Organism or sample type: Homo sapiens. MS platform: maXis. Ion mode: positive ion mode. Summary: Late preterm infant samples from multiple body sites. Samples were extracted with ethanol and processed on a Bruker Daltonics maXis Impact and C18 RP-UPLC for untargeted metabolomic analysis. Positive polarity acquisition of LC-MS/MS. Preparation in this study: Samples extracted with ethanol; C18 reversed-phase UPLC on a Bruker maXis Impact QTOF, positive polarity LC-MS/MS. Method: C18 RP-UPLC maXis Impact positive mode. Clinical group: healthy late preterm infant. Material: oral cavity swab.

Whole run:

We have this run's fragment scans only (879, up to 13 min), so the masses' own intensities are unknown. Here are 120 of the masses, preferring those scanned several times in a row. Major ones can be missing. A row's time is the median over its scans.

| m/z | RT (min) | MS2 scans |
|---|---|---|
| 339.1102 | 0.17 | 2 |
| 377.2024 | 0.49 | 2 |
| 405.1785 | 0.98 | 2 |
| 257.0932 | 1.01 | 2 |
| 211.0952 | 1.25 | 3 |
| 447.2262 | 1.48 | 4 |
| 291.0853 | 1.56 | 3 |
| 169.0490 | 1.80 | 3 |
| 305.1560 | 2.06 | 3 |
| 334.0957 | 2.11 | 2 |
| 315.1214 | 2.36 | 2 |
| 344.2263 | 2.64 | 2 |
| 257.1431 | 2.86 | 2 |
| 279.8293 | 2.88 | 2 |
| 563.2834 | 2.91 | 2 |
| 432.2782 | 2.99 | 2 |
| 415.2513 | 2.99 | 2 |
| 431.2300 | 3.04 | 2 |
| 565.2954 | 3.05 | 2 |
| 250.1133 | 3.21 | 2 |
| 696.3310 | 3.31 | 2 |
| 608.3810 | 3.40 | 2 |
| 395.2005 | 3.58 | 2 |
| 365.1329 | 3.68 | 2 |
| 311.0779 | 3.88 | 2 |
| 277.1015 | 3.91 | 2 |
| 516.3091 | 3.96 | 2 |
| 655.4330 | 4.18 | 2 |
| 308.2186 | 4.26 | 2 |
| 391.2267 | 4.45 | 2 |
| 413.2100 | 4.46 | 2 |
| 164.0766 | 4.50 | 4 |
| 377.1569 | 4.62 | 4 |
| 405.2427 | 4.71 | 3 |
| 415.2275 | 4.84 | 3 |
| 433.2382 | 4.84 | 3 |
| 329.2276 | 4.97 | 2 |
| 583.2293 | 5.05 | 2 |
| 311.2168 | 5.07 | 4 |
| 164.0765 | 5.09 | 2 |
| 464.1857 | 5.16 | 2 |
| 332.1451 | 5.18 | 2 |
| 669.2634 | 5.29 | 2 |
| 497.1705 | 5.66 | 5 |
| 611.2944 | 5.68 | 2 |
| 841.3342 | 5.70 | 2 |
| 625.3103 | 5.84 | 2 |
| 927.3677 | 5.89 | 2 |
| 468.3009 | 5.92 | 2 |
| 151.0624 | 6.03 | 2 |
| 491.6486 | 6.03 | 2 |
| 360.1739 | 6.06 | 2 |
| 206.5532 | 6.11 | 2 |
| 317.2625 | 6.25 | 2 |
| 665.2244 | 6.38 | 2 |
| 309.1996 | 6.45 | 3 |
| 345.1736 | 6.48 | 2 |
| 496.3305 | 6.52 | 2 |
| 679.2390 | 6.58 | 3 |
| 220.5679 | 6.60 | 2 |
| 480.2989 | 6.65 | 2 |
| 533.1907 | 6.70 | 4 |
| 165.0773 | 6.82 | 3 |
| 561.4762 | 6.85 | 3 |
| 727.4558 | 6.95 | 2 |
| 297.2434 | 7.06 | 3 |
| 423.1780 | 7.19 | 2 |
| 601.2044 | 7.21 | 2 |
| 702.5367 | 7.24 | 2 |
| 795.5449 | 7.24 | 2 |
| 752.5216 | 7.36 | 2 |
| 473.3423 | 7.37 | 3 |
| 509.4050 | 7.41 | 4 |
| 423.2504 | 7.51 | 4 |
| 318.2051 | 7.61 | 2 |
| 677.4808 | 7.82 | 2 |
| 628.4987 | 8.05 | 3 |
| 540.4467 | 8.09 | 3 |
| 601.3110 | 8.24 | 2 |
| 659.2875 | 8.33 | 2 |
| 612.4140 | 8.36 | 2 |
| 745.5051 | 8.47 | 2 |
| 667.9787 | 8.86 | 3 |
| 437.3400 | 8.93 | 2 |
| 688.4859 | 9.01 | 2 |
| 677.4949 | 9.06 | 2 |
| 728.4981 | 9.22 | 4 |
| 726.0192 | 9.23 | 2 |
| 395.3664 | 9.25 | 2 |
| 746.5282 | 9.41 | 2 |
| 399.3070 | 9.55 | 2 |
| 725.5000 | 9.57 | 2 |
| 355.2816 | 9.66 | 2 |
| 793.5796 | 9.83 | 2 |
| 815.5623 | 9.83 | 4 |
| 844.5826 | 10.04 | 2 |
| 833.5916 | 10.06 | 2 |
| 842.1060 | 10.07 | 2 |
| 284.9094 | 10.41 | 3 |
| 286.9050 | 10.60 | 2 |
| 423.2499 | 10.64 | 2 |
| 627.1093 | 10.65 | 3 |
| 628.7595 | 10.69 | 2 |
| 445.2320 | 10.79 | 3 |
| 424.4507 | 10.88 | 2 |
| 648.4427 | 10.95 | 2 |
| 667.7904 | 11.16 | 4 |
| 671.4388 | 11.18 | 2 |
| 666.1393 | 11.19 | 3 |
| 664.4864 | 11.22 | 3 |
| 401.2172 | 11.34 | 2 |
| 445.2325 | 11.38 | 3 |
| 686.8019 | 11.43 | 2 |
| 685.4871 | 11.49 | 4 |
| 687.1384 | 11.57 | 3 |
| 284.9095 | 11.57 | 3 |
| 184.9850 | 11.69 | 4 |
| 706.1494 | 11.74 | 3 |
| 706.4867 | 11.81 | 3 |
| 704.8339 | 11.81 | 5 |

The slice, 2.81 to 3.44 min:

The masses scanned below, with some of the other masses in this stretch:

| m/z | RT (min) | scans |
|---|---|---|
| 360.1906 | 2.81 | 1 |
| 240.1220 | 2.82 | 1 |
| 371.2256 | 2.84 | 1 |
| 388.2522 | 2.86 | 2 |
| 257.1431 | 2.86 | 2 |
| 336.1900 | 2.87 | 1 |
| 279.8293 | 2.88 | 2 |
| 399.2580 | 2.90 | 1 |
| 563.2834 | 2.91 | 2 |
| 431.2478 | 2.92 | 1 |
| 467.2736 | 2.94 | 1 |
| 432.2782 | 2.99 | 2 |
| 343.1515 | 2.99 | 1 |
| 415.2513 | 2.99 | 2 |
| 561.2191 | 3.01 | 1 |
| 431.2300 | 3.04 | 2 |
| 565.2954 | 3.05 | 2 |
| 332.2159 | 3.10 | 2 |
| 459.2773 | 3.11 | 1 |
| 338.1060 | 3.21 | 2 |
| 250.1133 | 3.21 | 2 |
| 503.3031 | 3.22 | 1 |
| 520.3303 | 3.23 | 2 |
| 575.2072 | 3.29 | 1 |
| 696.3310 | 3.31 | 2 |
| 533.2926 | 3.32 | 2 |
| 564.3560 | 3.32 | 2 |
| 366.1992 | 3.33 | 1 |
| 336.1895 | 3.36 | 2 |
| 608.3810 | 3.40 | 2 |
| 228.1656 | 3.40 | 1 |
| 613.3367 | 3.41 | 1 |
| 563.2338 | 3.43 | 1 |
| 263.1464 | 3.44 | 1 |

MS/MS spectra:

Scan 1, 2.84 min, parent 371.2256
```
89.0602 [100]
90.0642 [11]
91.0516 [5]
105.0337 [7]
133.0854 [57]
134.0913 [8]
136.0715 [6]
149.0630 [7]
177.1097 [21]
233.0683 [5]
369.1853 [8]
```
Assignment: [M+H]+ of C16H34O9, probably Octaethylene glycol, OCCOCCOCCOCCOCCOCCOCCOCCO. Confidence 0.89.
Peak assignments: 177.1097: C8H17O4+ (*CCOCCOCCOCCO); 133.0854: C6H13O3+ (*CCOCCOCCO); 105.0337: C7H5O+; 89.0602: C4H9O2+ (*CCOCCO)
Possible structures for C16H34O9 [M+H]+ (probability): Octaethylene glycol, OCCOCCOCCOCCOCCOCCOCCOCCO 0.89; not listed 0.11

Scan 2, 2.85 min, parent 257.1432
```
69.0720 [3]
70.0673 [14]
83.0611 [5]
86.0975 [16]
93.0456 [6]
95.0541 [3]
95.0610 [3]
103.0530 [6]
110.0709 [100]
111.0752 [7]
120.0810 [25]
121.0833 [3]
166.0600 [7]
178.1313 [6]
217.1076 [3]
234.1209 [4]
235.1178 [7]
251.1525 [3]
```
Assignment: By mass alone: 86.0975 C5H12N+, 83.0611 C4H7N2+. No formula scored well. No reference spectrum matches.

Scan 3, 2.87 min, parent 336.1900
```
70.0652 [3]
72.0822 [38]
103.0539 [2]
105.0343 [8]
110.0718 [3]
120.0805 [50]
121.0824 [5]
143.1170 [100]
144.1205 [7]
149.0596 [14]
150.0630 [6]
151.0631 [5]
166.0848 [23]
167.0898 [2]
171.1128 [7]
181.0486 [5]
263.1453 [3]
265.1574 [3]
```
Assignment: Tentatively Ala-Val-Phe, CC(N)C(=O)NC(C(=O)NC(Cc1ccccc1)C(=O)O)C(C)C or a related isomer (C17H25N3O4, [M+H]+). Confidence 0.53.
Peak assignments: 181.0486: C9H9O4+; 171.1128: C8H15N2O2+; 166.0848: C9H12NO2+; 149.0596: C9H9O2+; 143.1170: C7H15N2O+; 120.0805: C8H10N+; 105.0343: C7H5O+; 72.0822: C4H10N+
Possible structures for C17H25N3O4 [M+H]+ (probability): Ala-Val-Phe, CC(N)C(=O)NC(C(=O)NC(Cc1ccccc1)C(=O)O)C(C)C 0.25; Val-Ala-Phe, CC(NC(=O)C(N)C(C)C)C(=O)NC(Cc1ccccc1)C(=O)O 0.07; not listed 0.68

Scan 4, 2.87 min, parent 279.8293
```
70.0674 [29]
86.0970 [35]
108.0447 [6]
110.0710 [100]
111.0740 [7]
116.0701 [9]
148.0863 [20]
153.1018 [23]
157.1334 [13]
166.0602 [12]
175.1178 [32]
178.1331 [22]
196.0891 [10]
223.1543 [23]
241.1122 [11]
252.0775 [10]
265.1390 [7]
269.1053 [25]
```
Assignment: No formula scored well. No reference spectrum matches.

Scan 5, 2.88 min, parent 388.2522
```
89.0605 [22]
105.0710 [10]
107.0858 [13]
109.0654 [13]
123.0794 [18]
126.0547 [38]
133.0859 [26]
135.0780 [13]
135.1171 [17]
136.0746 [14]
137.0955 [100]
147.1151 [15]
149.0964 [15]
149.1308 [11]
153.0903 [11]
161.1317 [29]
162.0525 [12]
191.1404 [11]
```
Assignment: Appears at about the same time as scan 1, and together they fit one molecule, C16H34O9, as [M+H]+ there and [M+NH4]+ here. The ion is then C16H38NO9+.
Peak assignments: 191.1404: C13H19O+; 161.1317: C12H17+; 153.0903: C9H13O2+; 149.1308: C11H17+; 149.0964: C10H13O+; 147.1151: C11H15+; 137.0955: C9H13O+; 135.1171: C10H15+; 133.0859: C6H13O3+; 123.0794: C8H11O+; 109.0654: C7H9O+; 107.0858: C8H11+; 105.0710: C8H9+; 89.0605: C4H9O2+

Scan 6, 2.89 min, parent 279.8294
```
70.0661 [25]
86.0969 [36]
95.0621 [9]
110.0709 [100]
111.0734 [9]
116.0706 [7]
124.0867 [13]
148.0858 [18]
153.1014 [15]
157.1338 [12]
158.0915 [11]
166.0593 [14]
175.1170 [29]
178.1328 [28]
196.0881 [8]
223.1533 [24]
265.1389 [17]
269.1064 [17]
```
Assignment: By mass alone: 70.0661 C4H8N+. No formula scored well. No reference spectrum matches.

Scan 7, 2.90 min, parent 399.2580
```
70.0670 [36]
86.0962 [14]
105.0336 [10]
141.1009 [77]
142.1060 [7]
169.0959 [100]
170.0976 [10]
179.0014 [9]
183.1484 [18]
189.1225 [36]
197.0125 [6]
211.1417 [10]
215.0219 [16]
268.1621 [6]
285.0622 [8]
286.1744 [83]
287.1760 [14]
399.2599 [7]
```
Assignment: Ion C19H35N4O5+, likely [M+H]+ of C19H34N4O5; structure open. Confidence 0.71.
Peak assignments: 399.2599: precursor; 286.1744: C13H24N3O4+; 268.1621: C13H22N3O3+; 189.1225: C8H17N2O3+; 183.1484: C10H19N2O+; 169.0959: C8H13N2O2+; 141.1009: C7H13N2O+; 105.0336: C7H5O+; 86.0962: C5H12N+

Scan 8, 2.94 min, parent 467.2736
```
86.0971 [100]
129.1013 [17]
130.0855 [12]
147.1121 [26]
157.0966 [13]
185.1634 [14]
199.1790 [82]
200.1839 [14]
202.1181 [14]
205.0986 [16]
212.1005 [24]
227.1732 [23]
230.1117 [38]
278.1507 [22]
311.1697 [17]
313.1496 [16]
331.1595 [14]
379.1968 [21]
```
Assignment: By mass alone: 86.0971 C5H12N+. No formula scored well. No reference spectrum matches.

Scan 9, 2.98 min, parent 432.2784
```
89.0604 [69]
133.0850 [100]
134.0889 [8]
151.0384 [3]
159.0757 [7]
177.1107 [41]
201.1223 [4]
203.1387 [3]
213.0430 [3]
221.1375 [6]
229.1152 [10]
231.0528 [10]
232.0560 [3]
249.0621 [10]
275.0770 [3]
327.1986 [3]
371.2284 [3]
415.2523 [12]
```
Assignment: [M+NH4]+ of C18H38O10, probably Nonaethylene glycol, OCCOCCOCCOCCOCCOCCOCCOCCOCCO. Confidence 0.85.
Peak assignments: 415.2523: C18H39O10+ (loss of NH3); 221.1375: C10H21O5+ (*CCOCCOCCOCCOCCO); 177.1107: C8H17O4+ (*CCOCCOCCOCCO); 133.0850: C6H13O3+ (*CCOCCOCCO); 89.0604: C4H9O2+ (*CCOCCO)
Possible structures for C18H38O10 [M+NH4]+ (probability): Nonaethylene glycol, OCCOCCOCCOCCOCCOCCOCCOCCOCCO 0.85; not listed 0.15

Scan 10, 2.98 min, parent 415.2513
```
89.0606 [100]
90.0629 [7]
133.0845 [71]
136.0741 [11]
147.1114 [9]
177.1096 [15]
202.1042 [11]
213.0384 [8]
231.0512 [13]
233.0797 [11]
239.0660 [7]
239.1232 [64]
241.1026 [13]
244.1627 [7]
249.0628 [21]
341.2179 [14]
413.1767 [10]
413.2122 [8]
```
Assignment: Comes out with scan 9, and the two masses fit one molecule, C18H38O10, as [M+NH4]+ there and [M+H]+ here. [M+H]+ of C18H38O10, probably Nonaethylene glycol, OCCOCCOCCOCCOCCOCCOCCOCCOCCO. Confidence 0.79.
Peak assignments: 341.2179: C15H33O8+ (*COCCOCCOCCOCCOCCOCCOCCO); 177.1096: C8H17O4+ (*CCOCCOCCOCCO); 133.0845: C6H13O3+ (*CCOCCOCCO); 89.0606: C4H9O2+ (*CCOCCO)
Possible structures for C18H38O10 [M+H]+ (probability): Nonaethylene glycol, OCCOCCOCCOCCOCCOCCOCCOCCOCCO 0.79; not listed 0.21

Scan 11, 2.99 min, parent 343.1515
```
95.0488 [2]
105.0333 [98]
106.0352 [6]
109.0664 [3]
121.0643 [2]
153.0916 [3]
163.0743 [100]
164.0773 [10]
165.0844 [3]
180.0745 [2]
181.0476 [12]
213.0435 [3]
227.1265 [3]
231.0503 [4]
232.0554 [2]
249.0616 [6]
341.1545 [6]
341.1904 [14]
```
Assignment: [M+H]+ of C20H22O5; best candidate, uncertain: Di(propylene glycol) dibenzoate, CC(COCC(C)OC(=O)c1ccccc1)OC(=O)c1ccccc1. Confidence 0.59.
Peak assignments: 181.0476: C9H9O4+; 163.0743: C10H11O2+; 105.0333: C7H5O+
Possible structures for C20H22O5 [M+H]+ (probability): Di(propylene glycol) dibenzoate, CC(COCC(C)OC(=O)c1ccccc1)OC(=O)c1ccccc1 0.59; 2-(2-benzoyloxypropoxy)propyl benzoate, CC(COC(=O)c1ccccc1)OCC(C)OC(=O)c1ccccc1 0.11; 3-(3-benzoyloxypropoxy)propyl benzoate, O=C(OCCCOCCCOC(=O)c1ccccc1)c1ccccc1 0.10; 2-(1-benzoyloxypropan-2-yloxy)propyl benzoate, CC(COC(=O)c1ccccc1)OC(C)COC(=O)c1ccccc1 0.09; not listed 0.11

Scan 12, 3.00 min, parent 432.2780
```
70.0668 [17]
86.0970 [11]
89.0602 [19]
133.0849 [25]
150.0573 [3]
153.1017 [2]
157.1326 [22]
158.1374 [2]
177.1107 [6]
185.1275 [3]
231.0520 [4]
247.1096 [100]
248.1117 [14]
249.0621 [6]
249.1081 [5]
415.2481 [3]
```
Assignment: Composition C18H42NO10+; not identified further. Some main peaks are unassigned, so the spectrum may be mixed.

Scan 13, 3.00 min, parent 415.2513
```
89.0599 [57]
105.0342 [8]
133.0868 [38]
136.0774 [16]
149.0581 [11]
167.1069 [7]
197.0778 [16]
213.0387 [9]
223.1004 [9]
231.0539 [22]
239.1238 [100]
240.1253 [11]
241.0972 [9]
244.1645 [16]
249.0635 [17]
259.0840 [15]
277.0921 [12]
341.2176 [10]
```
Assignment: Appears at about the same time as scan 9, and together they fit one molecule, C18H38O10, as [M+NH4]+ there and [M+H]+ here. The ion is then C18H39O10+.

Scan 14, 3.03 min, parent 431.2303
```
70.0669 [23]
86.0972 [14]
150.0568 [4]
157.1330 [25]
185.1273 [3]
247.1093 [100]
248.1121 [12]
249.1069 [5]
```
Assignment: Ion C19H35N4O5S+, likely [M+H]+ of C19H34N4O5S; structure open. Confidence 0.97.
Peak assignments: 247.1093: C10H19N2O3S+; 157.1330: C8H17N2O+; 150.0568: C5H12NO2S+; 86.0972: C5H12N+
Possible structures for C19H34N4O5S [M+H]+ (probability): CCC(C)C(NC(=O)C(C)N)C(=O)N1CCCC1C(=O)NC(CCSC)C(=O)O 0.26; CSCCC(NC(=O)C1CCCN1C(=O)C(CC(C)C)NC(=O)C(C)N)C(=O)O 0.16; not listed 0.58

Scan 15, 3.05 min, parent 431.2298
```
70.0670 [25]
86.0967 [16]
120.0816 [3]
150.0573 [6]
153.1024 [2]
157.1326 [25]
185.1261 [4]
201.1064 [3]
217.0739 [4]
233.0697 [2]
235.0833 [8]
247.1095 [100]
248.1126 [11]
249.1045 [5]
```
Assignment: Ion C19H35N4O5S+, likely [M+H]+ of C19H34N4O5S; structure open. Confidence 0.96.
Peak assignments: 247.1095: C10H19N2O3S+; 157.1326: C8H17N2O+; 150.0573: C5H12NO2S+; 86.0967: C5H12N+
Possible structures for C19H34N4O5S [M+H]+ (probability): CCC(C)C(NC(=O)C(C)N)C(=O)N1CCCC1C(=O)NC(CCSC)C(=O)O 0.26; CSCCC(NC(=O)C1CCCN1C(=O)C(CC(C)C)NC(=O)C(C)N)C(=O)O 0.16; not listed 0.58

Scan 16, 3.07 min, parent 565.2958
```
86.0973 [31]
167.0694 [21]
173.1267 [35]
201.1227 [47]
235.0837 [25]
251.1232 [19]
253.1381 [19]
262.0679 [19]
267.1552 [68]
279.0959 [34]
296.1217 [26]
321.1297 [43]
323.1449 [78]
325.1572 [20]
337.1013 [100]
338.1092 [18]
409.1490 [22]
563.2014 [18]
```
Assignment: Ion C26H41N6O8+, likely [M+H]+ of C26H40N6O8; structure open. A better scan would help confirm this. Confidence 0.91.
Peak assignments: 409.1490: C16H21N6O7+; 338.1092: C13H16N5O6+; 337.1013: C15H17N2O7+; 201.1227: C9H17N2O3+; 173.1267: C8H17N2O2+; 167.0694: C9H11O3+; 86.0973: C5H12N+
Possible structures for C26H40N6O8 [M+H]+ (probability): CC(C)CC(NC(=O)CNC(=O)C(N)C(C)C)C(=O)NC(CC(N)=O)C(=O)NC(Cc1ccc(O)cc1)C(=O)O (in silico) 0.12; not listed 0.88

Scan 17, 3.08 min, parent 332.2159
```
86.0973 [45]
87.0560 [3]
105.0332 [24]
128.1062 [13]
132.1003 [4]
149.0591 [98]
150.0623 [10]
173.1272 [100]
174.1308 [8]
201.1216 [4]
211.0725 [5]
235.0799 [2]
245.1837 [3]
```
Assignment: Ion C15H30N3O5+, likely [M+H]+ of C15H29N3O5; structure open. A better scan would help confirm this. Confidence 0.91.
Peak assignments: 201.1216: C9H17N2O3+; 173.1272: C8H17N2O2+; 149.0591: C9H9O2+; 128.1062: C7H14NO+; 105.0332: C7H5O+; 86.0973: C5H12N+
Possible structures for C15H29N3O5 [M+H]+ (probability): Ser-Leu-Leu, CC(C)CC(NC(=O)C(CC(C)C)NC(=O)C(N)CO)C(=O)O 0.14; Ser-Ile-Leu, CCC(C)C(NC(=O)C(N)CO)C(=O)NC(CC(C)C)C(=O)O 0.04; Ser-Leu-Ile, CCC(C)C(NC(=O)C(CC(C)C)NC(=O)C(N)CO)C(=O)O 0.04; Ser-Ile-Ile, CCC(C)C(NC(=O)C(NC(=O)C(N)CO)C(C)CC)C(=O)O 0.03; not listed 0.75

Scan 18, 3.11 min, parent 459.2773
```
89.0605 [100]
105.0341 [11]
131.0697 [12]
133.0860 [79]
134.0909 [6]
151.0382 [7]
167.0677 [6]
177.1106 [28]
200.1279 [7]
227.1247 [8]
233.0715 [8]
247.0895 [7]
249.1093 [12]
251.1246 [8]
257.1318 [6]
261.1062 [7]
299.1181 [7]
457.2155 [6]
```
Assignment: [M+H]+ of C20H42O11, probably decaethylene glycol, OCCOCCOCCOCCOCCOCCOCCOCCOCCOCCO. A better scan would help confirm this. Confidence 0.75.
Peak assignments: 251.1246: C14H19O4+; 249.1093: C14H17O4+; 227.1247: C12H19O4+; 177.1106: C8H17O4+ (*CCOCCOCCOCCO); 151.0382: C8H7O3+; 133.0860: C6H13O3+ (*CCOCCOCCO); 131.0697: C6H11O3+; 105.0341: C7H5O+; 89.0605: C4H9O2+ (*CCOCCO)
Possible structures for C20H42O11 [M+H]+ (probability): decaethylene glycol, OCCOCCOCCOCCOCCOCCOCCOCCOCCOCCO 0.75; not listed 0.25

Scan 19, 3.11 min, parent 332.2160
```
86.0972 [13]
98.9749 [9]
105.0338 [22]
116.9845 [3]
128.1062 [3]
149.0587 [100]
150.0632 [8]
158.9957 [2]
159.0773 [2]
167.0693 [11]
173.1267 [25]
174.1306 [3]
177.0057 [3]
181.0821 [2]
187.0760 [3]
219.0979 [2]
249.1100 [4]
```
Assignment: Ion C15H30N3O5+, likely [M+H]+ of C15H29N3O5; structure open. A better scan would help confirm this. Confidence 0.88.
Peak assignments: 173.1267: C8H17N2O2+; 167.0693: C9H11O3+; 149.0587: C9H9O2+; 105.0338: C7H5O+; 86.0972: C5H12N+
Possible structures for C15H29N3O5 [M+H]+ (probability): Ser-Leu-Leu, CC(C)CC(NC(=O)C(CC(C)C)NC(=O)C(N)CO)C(=O)O 0.12; Ser-Ile-Leu, CCC(C)C(NC(=O)C(N)CO)C(=O)NC(CC(C)C)C(=O)O 0.04; Ser-Leu-Ile, CCC(C)C(NC(=O)C(CC(C)C)NC(=O)C(N)CO)C(=O)O 0.03; Ser-Ile-Ile, CCC(C)C(NC(=O)C(NC(=O)C(N)CO)C(C)CC)C(=O)O 0.03; not listed 0.78

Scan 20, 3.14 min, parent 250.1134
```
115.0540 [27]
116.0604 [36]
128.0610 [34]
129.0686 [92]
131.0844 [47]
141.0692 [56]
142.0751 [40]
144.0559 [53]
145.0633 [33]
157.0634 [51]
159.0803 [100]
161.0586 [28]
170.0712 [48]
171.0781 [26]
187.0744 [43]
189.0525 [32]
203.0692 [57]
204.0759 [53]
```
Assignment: Tentative composition C14H17O4+. The selected precursor is its M+1 isotope peak. Confidence 0.79.

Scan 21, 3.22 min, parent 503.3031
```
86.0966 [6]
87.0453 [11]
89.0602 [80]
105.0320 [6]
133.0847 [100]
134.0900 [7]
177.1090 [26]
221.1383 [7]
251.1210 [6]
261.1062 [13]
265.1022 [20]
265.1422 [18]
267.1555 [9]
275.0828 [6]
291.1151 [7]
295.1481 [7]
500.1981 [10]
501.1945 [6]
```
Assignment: [M+H]+ of C22H46O12, probably undecaethylene glycol, OCCOCCOCCOCCOCCOCCOCCOCCOCCOCCOCCO. A better scan would help confirm this. Confidence 0.87.
Peak assignments: 267.1555: C15H23O4+; 265.1422: C15H21O4+; 221.1383: C10H21O5+ (*CCOCCOCCOCCOCCO); 133.0847: C6H13O3+ (*CCOCCOCCO); 105.0320: C7H5O+; 89.0602: C4H9O2+ (*CCOCCO); 87.0453: C4H7O2+
Possible structures for C22H46O12 [M+H]+ (probability): undecaethylene glycol, OCCOCCOCCOCCOCCOCCOCCOCCOCCOCCOCCO 0.87; not listed 0.13

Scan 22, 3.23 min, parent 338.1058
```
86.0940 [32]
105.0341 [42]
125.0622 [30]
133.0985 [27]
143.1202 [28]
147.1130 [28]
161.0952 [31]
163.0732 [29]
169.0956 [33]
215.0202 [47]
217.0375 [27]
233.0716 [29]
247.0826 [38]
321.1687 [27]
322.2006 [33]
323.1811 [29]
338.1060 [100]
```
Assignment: Tentative composition C18H18NaO5+. The selected precursor is its M+1 isotope peak.

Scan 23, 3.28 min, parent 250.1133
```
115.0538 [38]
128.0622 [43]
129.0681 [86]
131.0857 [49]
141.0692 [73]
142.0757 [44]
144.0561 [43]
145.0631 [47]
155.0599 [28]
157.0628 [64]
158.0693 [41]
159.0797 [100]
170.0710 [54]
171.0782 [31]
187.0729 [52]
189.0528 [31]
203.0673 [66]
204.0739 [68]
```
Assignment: Tentative composition C14H17O4+. The selected precursor is its M+1 isotope peak. Confidence 0.63.

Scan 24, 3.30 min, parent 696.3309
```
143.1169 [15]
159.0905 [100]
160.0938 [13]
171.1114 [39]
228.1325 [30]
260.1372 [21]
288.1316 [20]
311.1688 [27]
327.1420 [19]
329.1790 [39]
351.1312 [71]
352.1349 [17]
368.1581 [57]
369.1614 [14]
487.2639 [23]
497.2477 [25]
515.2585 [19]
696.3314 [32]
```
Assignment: Tentatively CC(NC(=O)C(N)C(C)C)C(=O)NCC(=O)NC(C(=O)NC(Cc1c[nH]c2ccccc12)C(=O)NC(Cc1ccc(O)cc1)C(=O)O)C(C)O or a related isomer (C34H45N7O9, [M+H]+). A better scan would help confirm this. Confidence 0.52.
Peak assignments: 696.3314: precursor; 228.1325: C10H18N3O3+; 171.1114: C8H15N2O2+; 159.0905: C10H11N2+; 143.1169: C7H15N2O+
Possible structures for C34H45N7O9 [M+H]+ (probability): CC(NC(=O)C(N)C(C)C)C(=O)NCC(=O)NC(C(=O)NC(Cc1c[nH]c2ccccc12)C(=O)NC(Cc1ccc(O)cc1)C(=O)O)C(C)O 0.37; not listed 0.63

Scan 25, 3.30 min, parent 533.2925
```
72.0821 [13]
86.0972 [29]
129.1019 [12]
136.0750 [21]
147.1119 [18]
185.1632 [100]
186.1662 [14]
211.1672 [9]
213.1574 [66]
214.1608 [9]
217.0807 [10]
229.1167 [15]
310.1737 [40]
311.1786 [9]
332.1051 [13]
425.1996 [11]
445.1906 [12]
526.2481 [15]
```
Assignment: By mass alone: 86.0972 C5H12N+, 72.0821 C4H10N+. No formula scored well. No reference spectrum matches.

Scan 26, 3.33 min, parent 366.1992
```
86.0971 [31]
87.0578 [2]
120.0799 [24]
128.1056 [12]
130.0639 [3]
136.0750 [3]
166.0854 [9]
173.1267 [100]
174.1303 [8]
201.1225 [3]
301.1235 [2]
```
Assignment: Tentatively Ser-Leu-Phe, CC(C)CC(NC(=O)C(N)CO)C(=O)NC(Cc1ccccc1)C(=O)O or a related isomer (C18H27N3O5, [M+H]+). Confidence 0.53. Class: Polypeptides.
Peak assignments: 173.1267: C8H17N2O2+; 166.0854: C9H12NO2+; 128.1056: C7H14NO+; 120.0799: C8H10N+; 86.0971: C5H12N+
Possible structures for C18H27N3O5 [M+H]+ (probability): Ser-Leu-Phe, CC(C)CC(NC(=O)C(N)CO)C(=O)NC(Cc1ccccc1)C(=O)O 0.26; Ser-Ile-Phe, CCC(C)C(NC(=O)C(N)CO)C(=O)NC(Cc1ccccc1)C(=O)O 0.07; not listed 0.67

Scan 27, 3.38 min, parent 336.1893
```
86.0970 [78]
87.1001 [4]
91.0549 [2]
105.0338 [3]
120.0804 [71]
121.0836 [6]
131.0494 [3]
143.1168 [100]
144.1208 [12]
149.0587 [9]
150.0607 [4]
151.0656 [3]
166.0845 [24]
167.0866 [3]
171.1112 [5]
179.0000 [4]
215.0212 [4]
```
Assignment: Tentatively Gly-Leu-Phe, CC(C)CC(NC(=O)CN)C(=O)NC(Cc1ccccc1)C(=O)O or a related isomer (C17H25N3O4, [M+H]+). Confidence 0.51.
Peak assignments: 171.1112: C8H15N2O2+; 166.0845: C9H12NO2+; 149.0587: C9H9O2+; 143.1168: C7H15N2O+; 120.0804: C8H10N+; 86.0970: C5H12N+
Possible structures for C17H25N3O4 [M+H]+ (probability): Gly-Leu-Phe, CC(C)CC(NC(=O)CN)C(=O)NC(Cc1ccccc1)C(=O)O 0.29; Gly-Ile-Phe, CCC(C)C(NC(=O)CN)C(=O)NC(Cc1ccccc1)C(=O)O 0.03; not listed 0.68

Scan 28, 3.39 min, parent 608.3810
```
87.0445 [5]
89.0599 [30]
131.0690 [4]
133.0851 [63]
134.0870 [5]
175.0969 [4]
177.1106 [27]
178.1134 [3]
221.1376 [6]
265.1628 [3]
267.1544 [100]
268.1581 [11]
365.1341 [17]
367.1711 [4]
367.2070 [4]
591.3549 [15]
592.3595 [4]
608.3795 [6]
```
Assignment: Composition C26H58NO14+; not identified further. Confidence 1.00.
Peak assignments: 608.3795: precursor; 591.3549: C26H55O14+ (loss of NH3); 221.1376: C10H21O5+; 177.1106: C8H17O4+; 133.0851: C6H13O3+; 89.0599: C4H9O2+; 87.0445: C4H7O2+

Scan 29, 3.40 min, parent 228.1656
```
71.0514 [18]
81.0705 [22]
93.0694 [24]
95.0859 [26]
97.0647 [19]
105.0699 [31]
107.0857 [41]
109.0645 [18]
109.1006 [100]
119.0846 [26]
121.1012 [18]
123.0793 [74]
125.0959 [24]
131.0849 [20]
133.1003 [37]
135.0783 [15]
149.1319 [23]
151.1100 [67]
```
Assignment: Ion C13H23O3+, likely [M+H]+ of C13H22O3; structure open. The selected precursor is its M+1 isotope peak. Confidence 0.74.

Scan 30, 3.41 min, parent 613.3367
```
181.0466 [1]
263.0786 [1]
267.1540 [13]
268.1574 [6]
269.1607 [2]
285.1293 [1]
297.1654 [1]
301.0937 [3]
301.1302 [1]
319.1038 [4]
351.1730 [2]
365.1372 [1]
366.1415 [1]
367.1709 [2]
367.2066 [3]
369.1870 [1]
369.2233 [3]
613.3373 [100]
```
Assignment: [M+Na]+ of C26H54O14, probably HO-PEG13-OH, OCCOCCOCCOCCOCCOCCOCCOCCOCCOCCOCCOCCOCCO. This ion alone may not settle the call. Confidence 0.87.
Peak assignments: 613.3373: precursor; 365.1372: C13H26NaO10+; 319.1038: C13H19O9+; 301.1302: C14H21O7+; 301.0937: C13H17O8+

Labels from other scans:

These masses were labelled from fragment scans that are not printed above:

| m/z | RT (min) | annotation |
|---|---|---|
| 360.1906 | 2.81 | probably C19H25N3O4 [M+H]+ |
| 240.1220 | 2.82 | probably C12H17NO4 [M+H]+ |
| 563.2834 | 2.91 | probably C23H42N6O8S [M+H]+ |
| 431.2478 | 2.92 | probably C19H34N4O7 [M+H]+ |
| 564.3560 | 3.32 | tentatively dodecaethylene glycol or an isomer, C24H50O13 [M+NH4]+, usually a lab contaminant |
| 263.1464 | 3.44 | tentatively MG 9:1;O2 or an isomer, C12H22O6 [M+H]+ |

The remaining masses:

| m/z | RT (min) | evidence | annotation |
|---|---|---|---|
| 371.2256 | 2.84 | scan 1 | likely Octaethylene glycol, C16H34O9 [M+H]+, usually a lab contaminant |
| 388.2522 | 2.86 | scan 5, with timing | probably [M+NH4]+ of the molecule that gives 371.2256 (likely Octaethylene glycol), usually a lab contaminant |
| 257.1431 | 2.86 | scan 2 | no label |
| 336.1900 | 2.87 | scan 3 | tentatively Ala-Val-Phe or an isomer, C17H25N3O4 [M+H]+ |
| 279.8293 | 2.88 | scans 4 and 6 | no label |
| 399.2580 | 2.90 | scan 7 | probably C19H34N4O5 [M+H]+ |
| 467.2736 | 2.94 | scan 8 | no label |
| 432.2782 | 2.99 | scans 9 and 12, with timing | probably [M+NH4]+ of the molecule that gives 415.2513 (likely Nonaethylene glycol), usually a lab contaminant |
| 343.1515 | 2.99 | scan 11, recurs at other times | tentatively Di(propylene glycol) dibenzoate, C20H22O5 [M+H]+, usually a lab contaminant (perhaps background, or a peak's tail) |
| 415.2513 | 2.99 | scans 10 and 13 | likely Nonaethylene glycol, C18H38O10 [M+H]+, usually a lab contaminant |
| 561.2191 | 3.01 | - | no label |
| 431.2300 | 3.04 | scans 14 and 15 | probably C19H34N4O5S [M+H]+ |
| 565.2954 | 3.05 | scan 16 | probably C26H40N6O8 [M+H]+ |
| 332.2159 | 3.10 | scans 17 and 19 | probably C15H29N3O5 [M+H]+ |
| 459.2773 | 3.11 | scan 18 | likely decaethylene glycol, C20H42O11 [M+H]+, usually a lab contaminant |
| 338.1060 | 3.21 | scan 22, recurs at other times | perhaps an isotope peak of C18H18NaO5+ (perhaps background, or a peak's tail) |
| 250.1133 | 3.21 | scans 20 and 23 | perhaps an isotope peak of C14H17O4+ |
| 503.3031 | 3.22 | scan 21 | likely undecaethylene glycol, C22H46O12 [M+H]+, usually a lab contaminant |
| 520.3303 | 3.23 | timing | probably [M+NH4]+ of the molecule that gives 503.3031 (likely undecaethylene glycol), usually a lab contaminant |
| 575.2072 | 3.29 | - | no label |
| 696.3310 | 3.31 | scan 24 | tentatively CC(NC(=O)C(N)C(C)C)C(=O)NCC(=O)NC(C(=O)NC(Cc1c[nH]c2ccccc12)C(=O)NC(Cc1ccc(O)cc1)C(=O)O)C(C)O or an isomer, C34H45N7O9 [M+H]+ |
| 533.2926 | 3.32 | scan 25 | no label |
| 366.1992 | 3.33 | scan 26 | tentatively Ser-Leu-Phe or an isomer, C18H27N3O5 [M+H]+ |
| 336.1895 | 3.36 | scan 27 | tentatively Gly-Leu-Phe or an isomer, C17H25N3O4 [M+H]+ |
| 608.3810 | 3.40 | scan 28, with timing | probably [M+NH4]+ of the molecule that gives 613.3367 (likely HO-PEG13-OH), usually a lab contaminant |
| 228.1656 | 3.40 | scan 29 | perhaps an isotope peak of C13H23O3+ |
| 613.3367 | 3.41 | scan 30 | likely HO-PEG13-OH, C26H54O14 [M+Na]+, usually a lab contaminant |
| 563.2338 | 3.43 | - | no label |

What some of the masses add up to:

- At 2.84 min, 2 masses probably come from one molecule, likely Octaethylene glycol (C16H34O9), usually a lab contaminant: 371.2256 [M+H]+ and 388.2522 [M+NH4]+.
- At 2.99 min, 2 masses probably come from one molecule, likely Nonaethylene glycol (C18H38O10), usually a lab contaminant: 415.2513 [M+H]+ and 432.2782 [M+NH4]+.
- At 3.22 min, 2 masses probably come from one molecule, likely undecaethylene glycol (C22H46O12), usually a lab contaminant: 503.3031 [M+H]+ and 520.3303 [M+NH4]+.
- At 3.41 min, 2 masses probably come from one molecule, likely HO-PEG13-OH (C26H54O14), usually a lab contaminant: 613.3367 [M+Na]+ and 608.3810 [M+NH4]+.